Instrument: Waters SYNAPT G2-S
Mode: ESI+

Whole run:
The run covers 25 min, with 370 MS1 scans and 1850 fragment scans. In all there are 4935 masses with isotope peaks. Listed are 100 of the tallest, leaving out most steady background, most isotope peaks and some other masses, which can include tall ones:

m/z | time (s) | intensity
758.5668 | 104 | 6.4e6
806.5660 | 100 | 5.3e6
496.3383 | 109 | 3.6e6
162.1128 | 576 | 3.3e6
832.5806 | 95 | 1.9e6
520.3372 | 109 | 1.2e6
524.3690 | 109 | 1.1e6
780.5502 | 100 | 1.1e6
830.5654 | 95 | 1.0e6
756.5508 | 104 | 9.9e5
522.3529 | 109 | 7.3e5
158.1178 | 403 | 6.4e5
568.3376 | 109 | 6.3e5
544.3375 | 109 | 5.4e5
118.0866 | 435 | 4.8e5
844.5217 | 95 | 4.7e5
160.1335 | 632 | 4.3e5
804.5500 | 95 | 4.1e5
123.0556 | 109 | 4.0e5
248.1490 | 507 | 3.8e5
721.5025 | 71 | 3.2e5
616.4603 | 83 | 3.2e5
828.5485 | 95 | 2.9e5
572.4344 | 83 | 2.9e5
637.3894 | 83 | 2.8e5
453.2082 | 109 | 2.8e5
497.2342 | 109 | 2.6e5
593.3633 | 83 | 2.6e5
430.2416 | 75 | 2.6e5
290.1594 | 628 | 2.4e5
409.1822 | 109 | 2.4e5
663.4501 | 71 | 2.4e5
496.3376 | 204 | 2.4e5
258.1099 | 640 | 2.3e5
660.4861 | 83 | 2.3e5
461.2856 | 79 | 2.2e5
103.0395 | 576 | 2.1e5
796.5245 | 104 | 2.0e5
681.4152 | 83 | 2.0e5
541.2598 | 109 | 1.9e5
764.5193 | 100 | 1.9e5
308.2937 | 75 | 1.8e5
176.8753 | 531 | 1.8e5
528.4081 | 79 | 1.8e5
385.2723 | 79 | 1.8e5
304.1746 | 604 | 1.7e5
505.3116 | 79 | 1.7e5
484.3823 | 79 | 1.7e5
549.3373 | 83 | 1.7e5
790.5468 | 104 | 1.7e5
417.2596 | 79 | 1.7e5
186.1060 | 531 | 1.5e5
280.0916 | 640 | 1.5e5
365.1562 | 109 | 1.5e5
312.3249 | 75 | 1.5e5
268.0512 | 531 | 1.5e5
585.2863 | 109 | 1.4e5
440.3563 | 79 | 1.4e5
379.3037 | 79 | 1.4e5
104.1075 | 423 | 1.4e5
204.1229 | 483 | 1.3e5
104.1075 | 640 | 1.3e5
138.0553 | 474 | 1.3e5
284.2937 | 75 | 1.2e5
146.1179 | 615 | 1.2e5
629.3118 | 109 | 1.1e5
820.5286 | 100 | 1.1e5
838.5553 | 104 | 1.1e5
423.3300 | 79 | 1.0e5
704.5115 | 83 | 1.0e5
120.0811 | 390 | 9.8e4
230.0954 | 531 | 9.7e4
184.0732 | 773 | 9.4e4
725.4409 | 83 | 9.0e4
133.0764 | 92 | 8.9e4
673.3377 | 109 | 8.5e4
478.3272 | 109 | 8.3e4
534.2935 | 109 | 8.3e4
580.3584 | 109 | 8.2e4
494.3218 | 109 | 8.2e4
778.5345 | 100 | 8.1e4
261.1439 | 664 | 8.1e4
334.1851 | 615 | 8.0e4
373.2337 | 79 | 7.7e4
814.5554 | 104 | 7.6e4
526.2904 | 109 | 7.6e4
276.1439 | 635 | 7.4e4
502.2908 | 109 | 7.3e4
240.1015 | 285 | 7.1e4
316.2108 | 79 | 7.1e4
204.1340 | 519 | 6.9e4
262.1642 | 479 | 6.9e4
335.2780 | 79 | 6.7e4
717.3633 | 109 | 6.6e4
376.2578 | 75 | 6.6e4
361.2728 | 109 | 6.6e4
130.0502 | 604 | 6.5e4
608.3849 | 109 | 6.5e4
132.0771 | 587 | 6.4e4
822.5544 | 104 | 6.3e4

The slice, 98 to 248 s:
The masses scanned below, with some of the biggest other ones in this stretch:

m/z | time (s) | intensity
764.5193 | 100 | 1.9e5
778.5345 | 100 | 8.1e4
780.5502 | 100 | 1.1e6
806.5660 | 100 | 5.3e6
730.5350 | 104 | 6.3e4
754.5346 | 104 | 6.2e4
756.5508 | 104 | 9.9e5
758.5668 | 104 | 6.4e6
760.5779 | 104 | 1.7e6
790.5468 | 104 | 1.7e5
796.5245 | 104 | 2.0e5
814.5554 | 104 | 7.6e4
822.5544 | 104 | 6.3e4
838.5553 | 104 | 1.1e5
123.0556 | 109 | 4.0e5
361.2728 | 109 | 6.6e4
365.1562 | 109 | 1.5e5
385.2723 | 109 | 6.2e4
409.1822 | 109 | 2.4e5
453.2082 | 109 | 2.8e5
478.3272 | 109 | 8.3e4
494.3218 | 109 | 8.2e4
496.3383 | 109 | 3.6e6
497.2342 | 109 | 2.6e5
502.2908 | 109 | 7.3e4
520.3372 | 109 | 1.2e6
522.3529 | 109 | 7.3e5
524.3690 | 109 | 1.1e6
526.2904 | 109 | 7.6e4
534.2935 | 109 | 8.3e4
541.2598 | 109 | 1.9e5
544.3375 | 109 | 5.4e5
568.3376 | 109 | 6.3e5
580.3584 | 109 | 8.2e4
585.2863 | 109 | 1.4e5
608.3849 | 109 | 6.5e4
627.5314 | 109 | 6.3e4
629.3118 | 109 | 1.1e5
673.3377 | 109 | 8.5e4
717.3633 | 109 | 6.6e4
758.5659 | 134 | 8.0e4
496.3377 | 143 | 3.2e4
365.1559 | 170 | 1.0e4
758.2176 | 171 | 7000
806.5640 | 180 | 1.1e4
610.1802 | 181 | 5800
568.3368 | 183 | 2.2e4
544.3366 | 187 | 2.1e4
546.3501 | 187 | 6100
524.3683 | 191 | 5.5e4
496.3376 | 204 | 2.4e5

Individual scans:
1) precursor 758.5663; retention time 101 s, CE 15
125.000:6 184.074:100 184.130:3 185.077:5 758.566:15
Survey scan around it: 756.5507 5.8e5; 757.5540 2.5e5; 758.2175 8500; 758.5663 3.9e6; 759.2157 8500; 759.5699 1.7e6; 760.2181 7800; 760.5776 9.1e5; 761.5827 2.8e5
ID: [M+H]+ of PC 34:2, C42H80NO8P.
Peak assignments:
125.000 C2H6O4P+
184.074 C5H15NO4P+
758.566 precursor

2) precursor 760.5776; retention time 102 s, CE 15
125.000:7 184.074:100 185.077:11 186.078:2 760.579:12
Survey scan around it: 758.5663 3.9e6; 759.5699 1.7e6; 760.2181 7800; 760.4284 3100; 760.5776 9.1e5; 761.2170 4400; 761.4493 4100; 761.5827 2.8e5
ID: Likely formula C42H82NO8P ([M+H]+, ion C42H83NO8P+). Likely class: Glycerophospholipids. A better scan would help confirm this.
Peak assignments:
125.000 C2H6O4P+
184.074 C5H15NO4P+
760.579 precursor

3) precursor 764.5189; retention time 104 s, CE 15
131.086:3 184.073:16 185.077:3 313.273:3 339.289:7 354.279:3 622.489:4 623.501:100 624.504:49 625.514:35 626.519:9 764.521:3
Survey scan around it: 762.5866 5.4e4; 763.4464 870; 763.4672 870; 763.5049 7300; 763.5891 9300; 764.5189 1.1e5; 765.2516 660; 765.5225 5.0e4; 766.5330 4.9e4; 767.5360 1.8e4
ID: Ion formula C43H75NO8P+; adduct and structure open.
Peak assignments:
184.073 C5H15NO4P+
339.289 C21H39O3+
764.521 precursor

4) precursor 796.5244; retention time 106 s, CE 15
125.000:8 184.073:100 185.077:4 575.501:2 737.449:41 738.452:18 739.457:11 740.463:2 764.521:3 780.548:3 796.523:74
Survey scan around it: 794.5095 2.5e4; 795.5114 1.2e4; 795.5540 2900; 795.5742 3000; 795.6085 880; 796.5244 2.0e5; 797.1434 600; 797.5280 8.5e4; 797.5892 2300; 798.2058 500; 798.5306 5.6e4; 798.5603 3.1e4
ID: Comes out with scan 1, and together they fit one molecule, C42H80NO8P, as [M+H]+ there and [M+K]+ here. Tentatively the lipid PC 34:2 (C42H80NO8P, [M+K]+). This ion alone may not settle the call.
Peak assignments:
737.449 C39H71KO8P+ (C3H9N lost)
739.457 C38H71KNO8P+•
796.523 precursor

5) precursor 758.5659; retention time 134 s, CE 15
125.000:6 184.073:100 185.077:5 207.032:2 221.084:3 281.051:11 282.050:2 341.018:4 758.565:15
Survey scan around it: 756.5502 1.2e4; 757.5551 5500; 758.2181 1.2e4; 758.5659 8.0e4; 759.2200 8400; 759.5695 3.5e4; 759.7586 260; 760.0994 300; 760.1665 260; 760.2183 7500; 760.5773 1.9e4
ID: phosphatidylcholine; PC 34:2; C42H80NO8P; [M+H]+. Sum composition; the individual chains are not resolved.
Peak assignments:
125.000 C2H6O4P+
184.073 C5H15NO4P+
758.565 precursor

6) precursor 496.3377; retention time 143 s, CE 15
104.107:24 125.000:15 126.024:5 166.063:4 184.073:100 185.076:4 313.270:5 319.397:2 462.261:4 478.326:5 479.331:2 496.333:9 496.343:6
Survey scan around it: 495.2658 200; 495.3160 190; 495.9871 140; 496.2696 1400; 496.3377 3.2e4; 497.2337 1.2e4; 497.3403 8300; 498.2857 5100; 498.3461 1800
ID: LPC 16:0, C24H50NO7P, [M+H]+; lysophosphatidylcholine by its class-specific fragments.
Peak assignments:
104.107 C5H14NO+
125.000 C2H6O4P+
184.073 C5H15NO4P+
496.343 precursor

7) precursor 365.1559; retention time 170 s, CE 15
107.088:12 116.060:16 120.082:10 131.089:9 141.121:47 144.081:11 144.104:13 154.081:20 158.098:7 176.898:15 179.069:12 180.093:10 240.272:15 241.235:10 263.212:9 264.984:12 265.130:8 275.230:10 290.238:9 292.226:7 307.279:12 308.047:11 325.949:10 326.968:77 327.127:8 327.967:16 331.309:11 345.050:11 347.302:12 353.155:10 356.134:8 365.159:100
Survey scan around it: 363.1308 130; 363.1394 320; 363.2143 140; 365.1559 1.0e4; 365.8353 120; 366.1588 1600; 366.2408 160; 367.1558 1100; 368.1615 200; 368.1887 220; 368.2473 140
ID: Fragments with one fitting formula: 144.081 C10H10N+, 120.082 C8H10N+.

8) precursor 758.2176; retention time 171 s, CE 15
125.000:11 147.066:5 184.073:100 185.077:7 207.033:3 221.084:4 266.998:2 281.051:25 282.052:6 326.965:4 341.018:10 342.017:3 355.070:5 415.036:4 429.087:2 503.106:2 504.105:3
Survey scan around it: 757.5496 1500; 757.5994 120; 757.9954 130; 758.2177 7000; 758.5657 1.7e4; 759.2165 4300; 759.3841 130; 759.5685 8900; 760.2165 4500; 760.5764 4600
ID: Likely siloxane background ion. A better scan would help confirm this. The spectrum may be mixed.

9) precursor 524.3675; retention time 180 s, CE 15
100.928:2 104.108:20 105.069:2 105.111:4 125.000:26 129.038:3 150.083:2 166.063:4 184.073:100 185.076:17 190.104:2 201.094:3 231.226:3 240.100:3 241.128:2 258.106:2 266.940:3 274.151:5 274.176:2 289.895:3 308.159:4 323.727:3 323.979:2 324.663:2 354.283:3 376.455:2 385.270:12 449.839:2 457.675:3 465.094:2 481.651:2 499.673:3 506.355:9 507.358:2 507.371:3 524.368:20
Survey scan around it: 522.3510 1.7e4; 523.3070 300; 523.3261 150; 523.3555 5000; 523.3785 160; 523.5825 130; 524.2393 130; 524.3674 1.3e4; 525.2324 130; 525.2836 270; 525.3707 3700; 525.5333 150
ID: Level 3: LPC 18:0 | C26H54NO7P | [M+H]+. Branching and the place of the chain on the backbone are not determined.
Peak assignments:
104.108 C5H14NO+
125.000 C2H6O4P+
184.073 C5H15NO4P+
385.270 C18H42O6P+
524.368 precursor

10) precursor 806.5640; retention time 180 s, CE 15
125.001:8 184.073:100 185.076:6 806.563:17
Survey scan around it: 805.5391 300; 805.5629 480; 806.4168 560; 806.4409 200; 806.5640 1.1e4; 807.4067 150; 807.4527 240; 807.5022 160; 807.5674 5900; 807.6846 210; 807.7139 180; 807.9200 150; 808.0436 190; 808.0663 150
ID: PC 38:6, C46H80NO8P, [M+H]+; phosphatidylcholine by its class-specific fragments. Only the total of carbons and double bonds is known.
Peak assignments:
125.001 C2H6O4P+
184.073 C5H15NO4P+
806.563 precursor

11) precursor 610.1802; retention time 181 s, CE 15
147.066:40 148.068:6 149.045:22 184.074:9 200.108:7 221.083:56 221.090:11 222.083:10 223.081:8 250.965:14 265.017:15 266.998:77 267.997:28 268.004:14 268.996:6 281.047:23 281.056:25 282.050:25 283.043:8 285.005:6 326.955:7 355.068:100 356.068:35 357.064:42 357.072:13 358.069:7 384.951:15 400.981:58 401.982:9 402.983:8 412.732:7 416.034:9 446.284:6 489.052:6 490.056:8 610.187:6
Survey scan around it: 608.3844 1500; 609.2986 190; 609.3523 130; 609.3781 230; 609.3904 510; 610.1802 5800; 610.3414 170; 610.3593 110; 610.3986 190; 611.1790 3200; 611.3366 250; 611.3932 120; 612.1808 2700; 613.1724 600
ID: Likely siloxane background ion.

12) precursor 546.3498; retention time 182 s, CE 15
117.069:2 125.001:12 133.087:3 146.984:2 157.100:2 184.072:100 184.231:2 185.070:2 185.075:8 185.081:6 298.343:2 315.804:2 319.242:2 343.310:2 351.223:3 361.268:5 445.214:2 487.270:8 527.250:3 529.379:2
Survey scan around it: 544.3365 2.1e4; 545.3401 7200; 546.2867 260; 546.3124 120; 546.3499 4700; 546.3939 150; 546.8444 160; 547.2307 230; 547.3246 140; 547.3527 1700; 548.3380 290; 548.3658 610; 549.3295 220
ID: Elutes with scan 9, and the two masses fit one molecule, C26H54NO7P, as [M+H]+ there and [M+Na]+ here. Without that clue: Tentatively the lipid LPC 20:3 (C28H52NO7P, [M+H]+). A better scan would help confirm this.
Peak assignments:
125.001 C2H6O4P+
184.072 C5H15NO4P+
185.081 C9H13O4+

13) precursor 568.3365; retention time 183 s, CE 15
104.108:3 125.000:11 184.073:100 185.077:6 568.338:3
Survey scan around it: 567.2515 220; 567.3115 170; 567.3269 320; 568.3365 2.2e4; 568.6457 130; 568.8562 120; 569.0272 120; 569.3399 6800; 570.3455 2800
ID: Lipid: LPC 22:6 (C30H50NO7P, [M+H]+). Double-bond position and branching are not determined.
Peak assignments:
125.000 C2H6O4P+
184.073 C5H15NO4P+
568.338 precursor

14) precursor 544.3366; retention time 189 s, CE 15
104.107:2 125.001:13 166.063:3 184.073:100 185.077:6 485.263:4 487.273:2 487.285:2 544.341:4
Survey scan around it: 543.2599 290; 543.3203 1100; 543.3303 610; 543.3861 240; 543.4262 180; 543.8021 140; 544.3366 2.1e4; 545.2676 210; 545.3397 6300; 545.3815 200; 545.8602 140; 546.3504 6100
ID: Probably LPC 20:4, C28H50NO7P, as [M+H]+.
Peak assignments:
125.001 C2H6O4P+
184.073 C5H15NO4P+
544.341 precursor

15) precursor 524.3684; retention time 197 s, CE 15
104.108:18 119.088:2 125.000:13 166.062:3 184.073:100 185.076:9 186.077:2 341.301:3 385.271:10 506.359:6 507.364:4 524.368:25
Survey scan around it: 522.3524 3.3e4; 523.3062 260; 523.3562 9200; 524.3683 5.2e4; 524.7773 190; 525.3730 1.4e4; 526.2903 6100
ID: Lipid: LPC 18:0 (C26H54NO7P, [M+H]+).
Peak assignments:
104.108 C5H14NO+
125.000 C2H6O4P+
184.073 C5H15NO4P+
385.271 C18H42O6P+
506.359 C26H53NO6P+ (H2O lost)
524.368 precursor

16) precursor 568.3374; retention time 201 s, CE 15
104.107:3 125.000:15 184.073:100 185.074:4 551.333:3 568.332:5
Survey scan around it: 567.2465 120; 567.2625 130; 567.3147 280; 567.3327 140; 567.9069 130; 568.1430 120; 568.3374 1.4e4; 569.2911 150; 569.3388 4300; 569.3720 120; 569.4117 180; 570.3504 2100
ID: [M+H]+ of LPC 22:6, C30H50NO7P (rule-based lipid annotation).
Peak assignments:
125.000 C2H6O4P+
184.073 C5H15NO4P+

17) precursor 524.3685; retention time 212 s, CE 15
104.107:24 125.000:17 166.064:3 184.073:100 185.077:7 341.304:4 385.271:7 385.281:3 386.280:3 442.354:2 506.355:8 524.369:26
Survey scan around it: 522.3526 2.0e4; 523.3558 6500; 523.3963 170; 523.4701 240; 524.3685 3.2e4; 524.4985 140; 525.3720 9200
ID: Fragments are those of a lysophosphatidylcholine. Mass fits LPC 18:0, C26H54NO7P, as [M+H]+. The spectrum gives chain length, not branching or attachment site.
Peak assignments:
104.107 C5H14NO+
125.000 C2H6O4P+
184.073 C5H15NO4P+
385.271 C18H42O6P+
524.369 precursor

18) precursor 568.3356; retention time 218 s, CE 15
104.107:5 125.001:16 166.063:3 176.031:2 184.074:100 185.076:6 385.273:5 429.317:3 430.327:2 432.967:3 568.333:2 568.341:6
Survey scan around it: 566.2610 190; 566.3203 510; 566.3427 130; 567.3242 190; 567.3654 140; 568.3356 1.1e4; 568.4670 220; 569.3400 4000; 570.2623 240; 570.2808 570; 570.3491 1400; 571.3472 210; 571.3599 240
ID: Lipid: LPC 22:6 (C30H50NO7P, [M+H]+). Double-bond position and branching are not determined.
Peak assignments:
104.107 C5H14NO+
125.001 C2H6O4P+
184.074 C5H15NO4P+
568.341 precursor

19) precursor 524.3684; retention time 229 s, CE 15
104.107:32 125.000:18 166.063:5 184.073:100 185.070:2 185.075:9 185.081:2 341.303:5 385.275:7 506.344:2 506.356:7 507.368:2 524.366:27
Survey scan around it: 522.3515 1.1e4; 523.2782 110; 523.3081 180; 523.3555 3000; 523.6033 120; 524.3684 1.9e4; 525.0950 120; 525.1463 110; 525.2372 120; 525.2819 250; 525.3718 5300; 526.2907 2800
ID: Lipid: LPC 18:0 (C26H54NO7P, [M+H]+).
Peak assignments:
104.107 C5H14NO+
125.000 C2H6O4P+
166.063 C5H13NO3P+
184.073 C5H15NO4P+
341.303 C21H41O3+
385.275 C18H42O6P+
524.366 precursor

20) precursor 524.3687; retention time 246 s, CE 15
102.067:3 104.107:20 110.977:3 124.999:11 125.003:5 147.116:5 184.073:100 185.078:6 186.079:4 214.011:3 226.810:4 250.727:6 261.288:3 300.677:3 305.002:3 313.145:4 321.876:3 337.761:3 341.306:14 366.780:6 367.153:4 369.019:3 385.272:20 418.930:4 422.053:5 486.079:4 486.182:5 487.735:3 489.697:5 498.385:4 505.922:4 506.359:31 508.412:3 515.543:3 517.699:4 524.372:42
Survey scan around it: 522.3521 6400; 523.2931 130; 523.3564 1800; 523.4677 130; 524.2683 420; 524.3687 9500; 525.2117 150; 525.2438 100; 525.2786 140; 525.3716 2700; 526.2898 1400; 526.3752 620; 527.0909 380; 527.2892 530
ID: LPC 18:0, C26H54NO7P, [M+H]+; lysophosphatidylcholine by its class-specific fragments.
Peak assignments:
104.107 C5H14NO+
124.999 C2H6O4P+
147.116 C11H15+
184.073 C5H15NO4P+
341.306 C21H41O3+
385.272 C18H42O6P+
506.359 C26H53NO6P+ (H2O lost)
524.372 precursor

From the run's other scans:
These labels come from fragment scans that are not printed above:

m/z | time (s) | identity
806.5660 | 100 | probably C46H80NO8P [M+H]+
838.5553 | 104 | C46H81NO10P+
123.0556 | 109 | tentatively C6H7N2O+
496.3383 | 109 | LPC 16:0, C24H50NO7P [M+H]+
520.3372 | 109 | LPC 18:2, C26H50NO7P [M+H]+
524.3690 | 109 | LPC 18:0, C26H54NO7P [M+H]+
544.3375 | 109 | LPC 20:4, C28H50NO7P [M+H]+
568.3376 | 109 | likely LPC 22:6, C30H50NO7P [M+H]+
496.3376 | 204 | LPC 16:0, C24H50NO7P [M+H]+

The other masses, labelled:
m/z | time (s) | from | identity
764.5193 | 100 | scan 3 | C43H75NO8P+
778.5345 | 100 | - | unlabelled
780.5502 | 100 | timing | probably [M+Na]+ of the molecule that gives 758.5668 (PC 34:2)
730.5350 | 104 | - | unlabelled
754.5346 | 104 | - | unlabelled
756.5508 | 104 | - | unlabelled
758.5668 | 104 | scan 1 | PC 34:2, C42H80NO8P [M+H]+
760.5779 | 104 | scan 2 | probably C42H82NO8P [M+H]+
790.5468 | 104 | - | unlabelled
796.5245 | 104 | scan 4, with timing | probably [M+K]+ of the molecule that gives 758.5668 (PC 34:2)
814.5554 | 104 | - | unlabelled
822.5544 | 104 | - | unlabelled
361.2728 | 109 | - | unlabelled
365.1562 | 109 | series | likely a PEG-type polymer or detergent, in a series with steps of C2H4O
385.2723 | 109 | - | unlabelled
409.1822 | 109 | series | likely a PEG-type polymer or detergent, in a series with steps of C2H4O
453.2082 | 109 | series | likely a PEG-type polymer or detergent, in a series with steps of C2H4O
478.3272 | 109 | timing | probably [M+H-H2O]+ of the molecule that gives 496.3383 (LPC 16:0)
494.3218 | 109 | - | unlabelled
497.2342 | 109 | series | likely a PEG-type polymer or detergent, in a series with steps of C2H4O
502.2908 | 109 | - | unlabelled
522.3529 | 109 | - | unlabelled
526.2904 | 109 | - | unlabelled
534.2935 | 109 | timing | probably [M+K]+ of the molecule that gives 496.3383 (LPC 16:0)
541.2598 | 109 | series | likely a PEG-type polymer or detergent, in a series with steps of C2H4O
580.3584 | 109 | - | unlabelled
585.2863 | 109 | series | likely a PEG-type polymer or detergent, in a series with steps of C2H4O
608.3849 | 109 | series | likely a PEG-type polymer or detergent, in a series with steps of C2H4O
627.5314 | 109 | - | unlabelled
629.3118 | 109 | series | likely a PEG-type polymer or detergent, in a series with steps of C2H4O
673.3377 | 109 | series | likely a PEG-type polymer or detergent, in a series with steps of C2H4O
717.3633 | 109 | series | likely a PEG-type polymer or detergent, in a series with steps of C2H4O
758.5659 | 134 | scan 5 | PC 34:2, C42H80NO8P [M+H]+
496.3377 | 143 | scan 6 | LPC 16:0, C24H50NO7P [M+H]+
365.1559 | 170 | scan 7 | unlabelled
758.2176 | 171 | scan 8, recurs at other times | probably a siloxane background ion (perhaps background, or a peak's tail)
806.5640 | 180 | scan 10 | PC 38:6, C46H80NO8P [M+H]+
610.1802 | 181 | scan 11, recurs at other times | probably a siloxane background ion (perhaps background, or a peak's tail)
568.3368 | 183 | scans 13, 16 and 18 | LPC 22:6, C30H50NO7P [M+H]+
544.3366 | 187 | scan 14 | likely LPC 20:4, C28H50NO7P [M+H]+
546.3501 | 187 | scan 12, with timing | tentatively LPC 20:3, C28H52NO7P [M+H]+, though it may just be [M+Na]+ of the molecule that gives 524.3683 (LPC 18:0)
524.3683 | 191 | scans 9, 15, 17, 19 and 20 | LPC 18:0, C26H54NO7P [M+H]+

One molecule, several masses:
- At 104 s, 3 masses probably come from one molecule, PC 34:2 (C42H80NO8P): 758.5668 [M+H]+, 780.5502 [M+Na]+ and 796.5245 [M+K]+.
- At 109 s, 3 masses probably come from one molecule, LPC 16:0 (C24H50NO7P): 496.3383 [M+H]+, 534.2935 [M+K]+ and 478.3272 [M+H-H2O]+.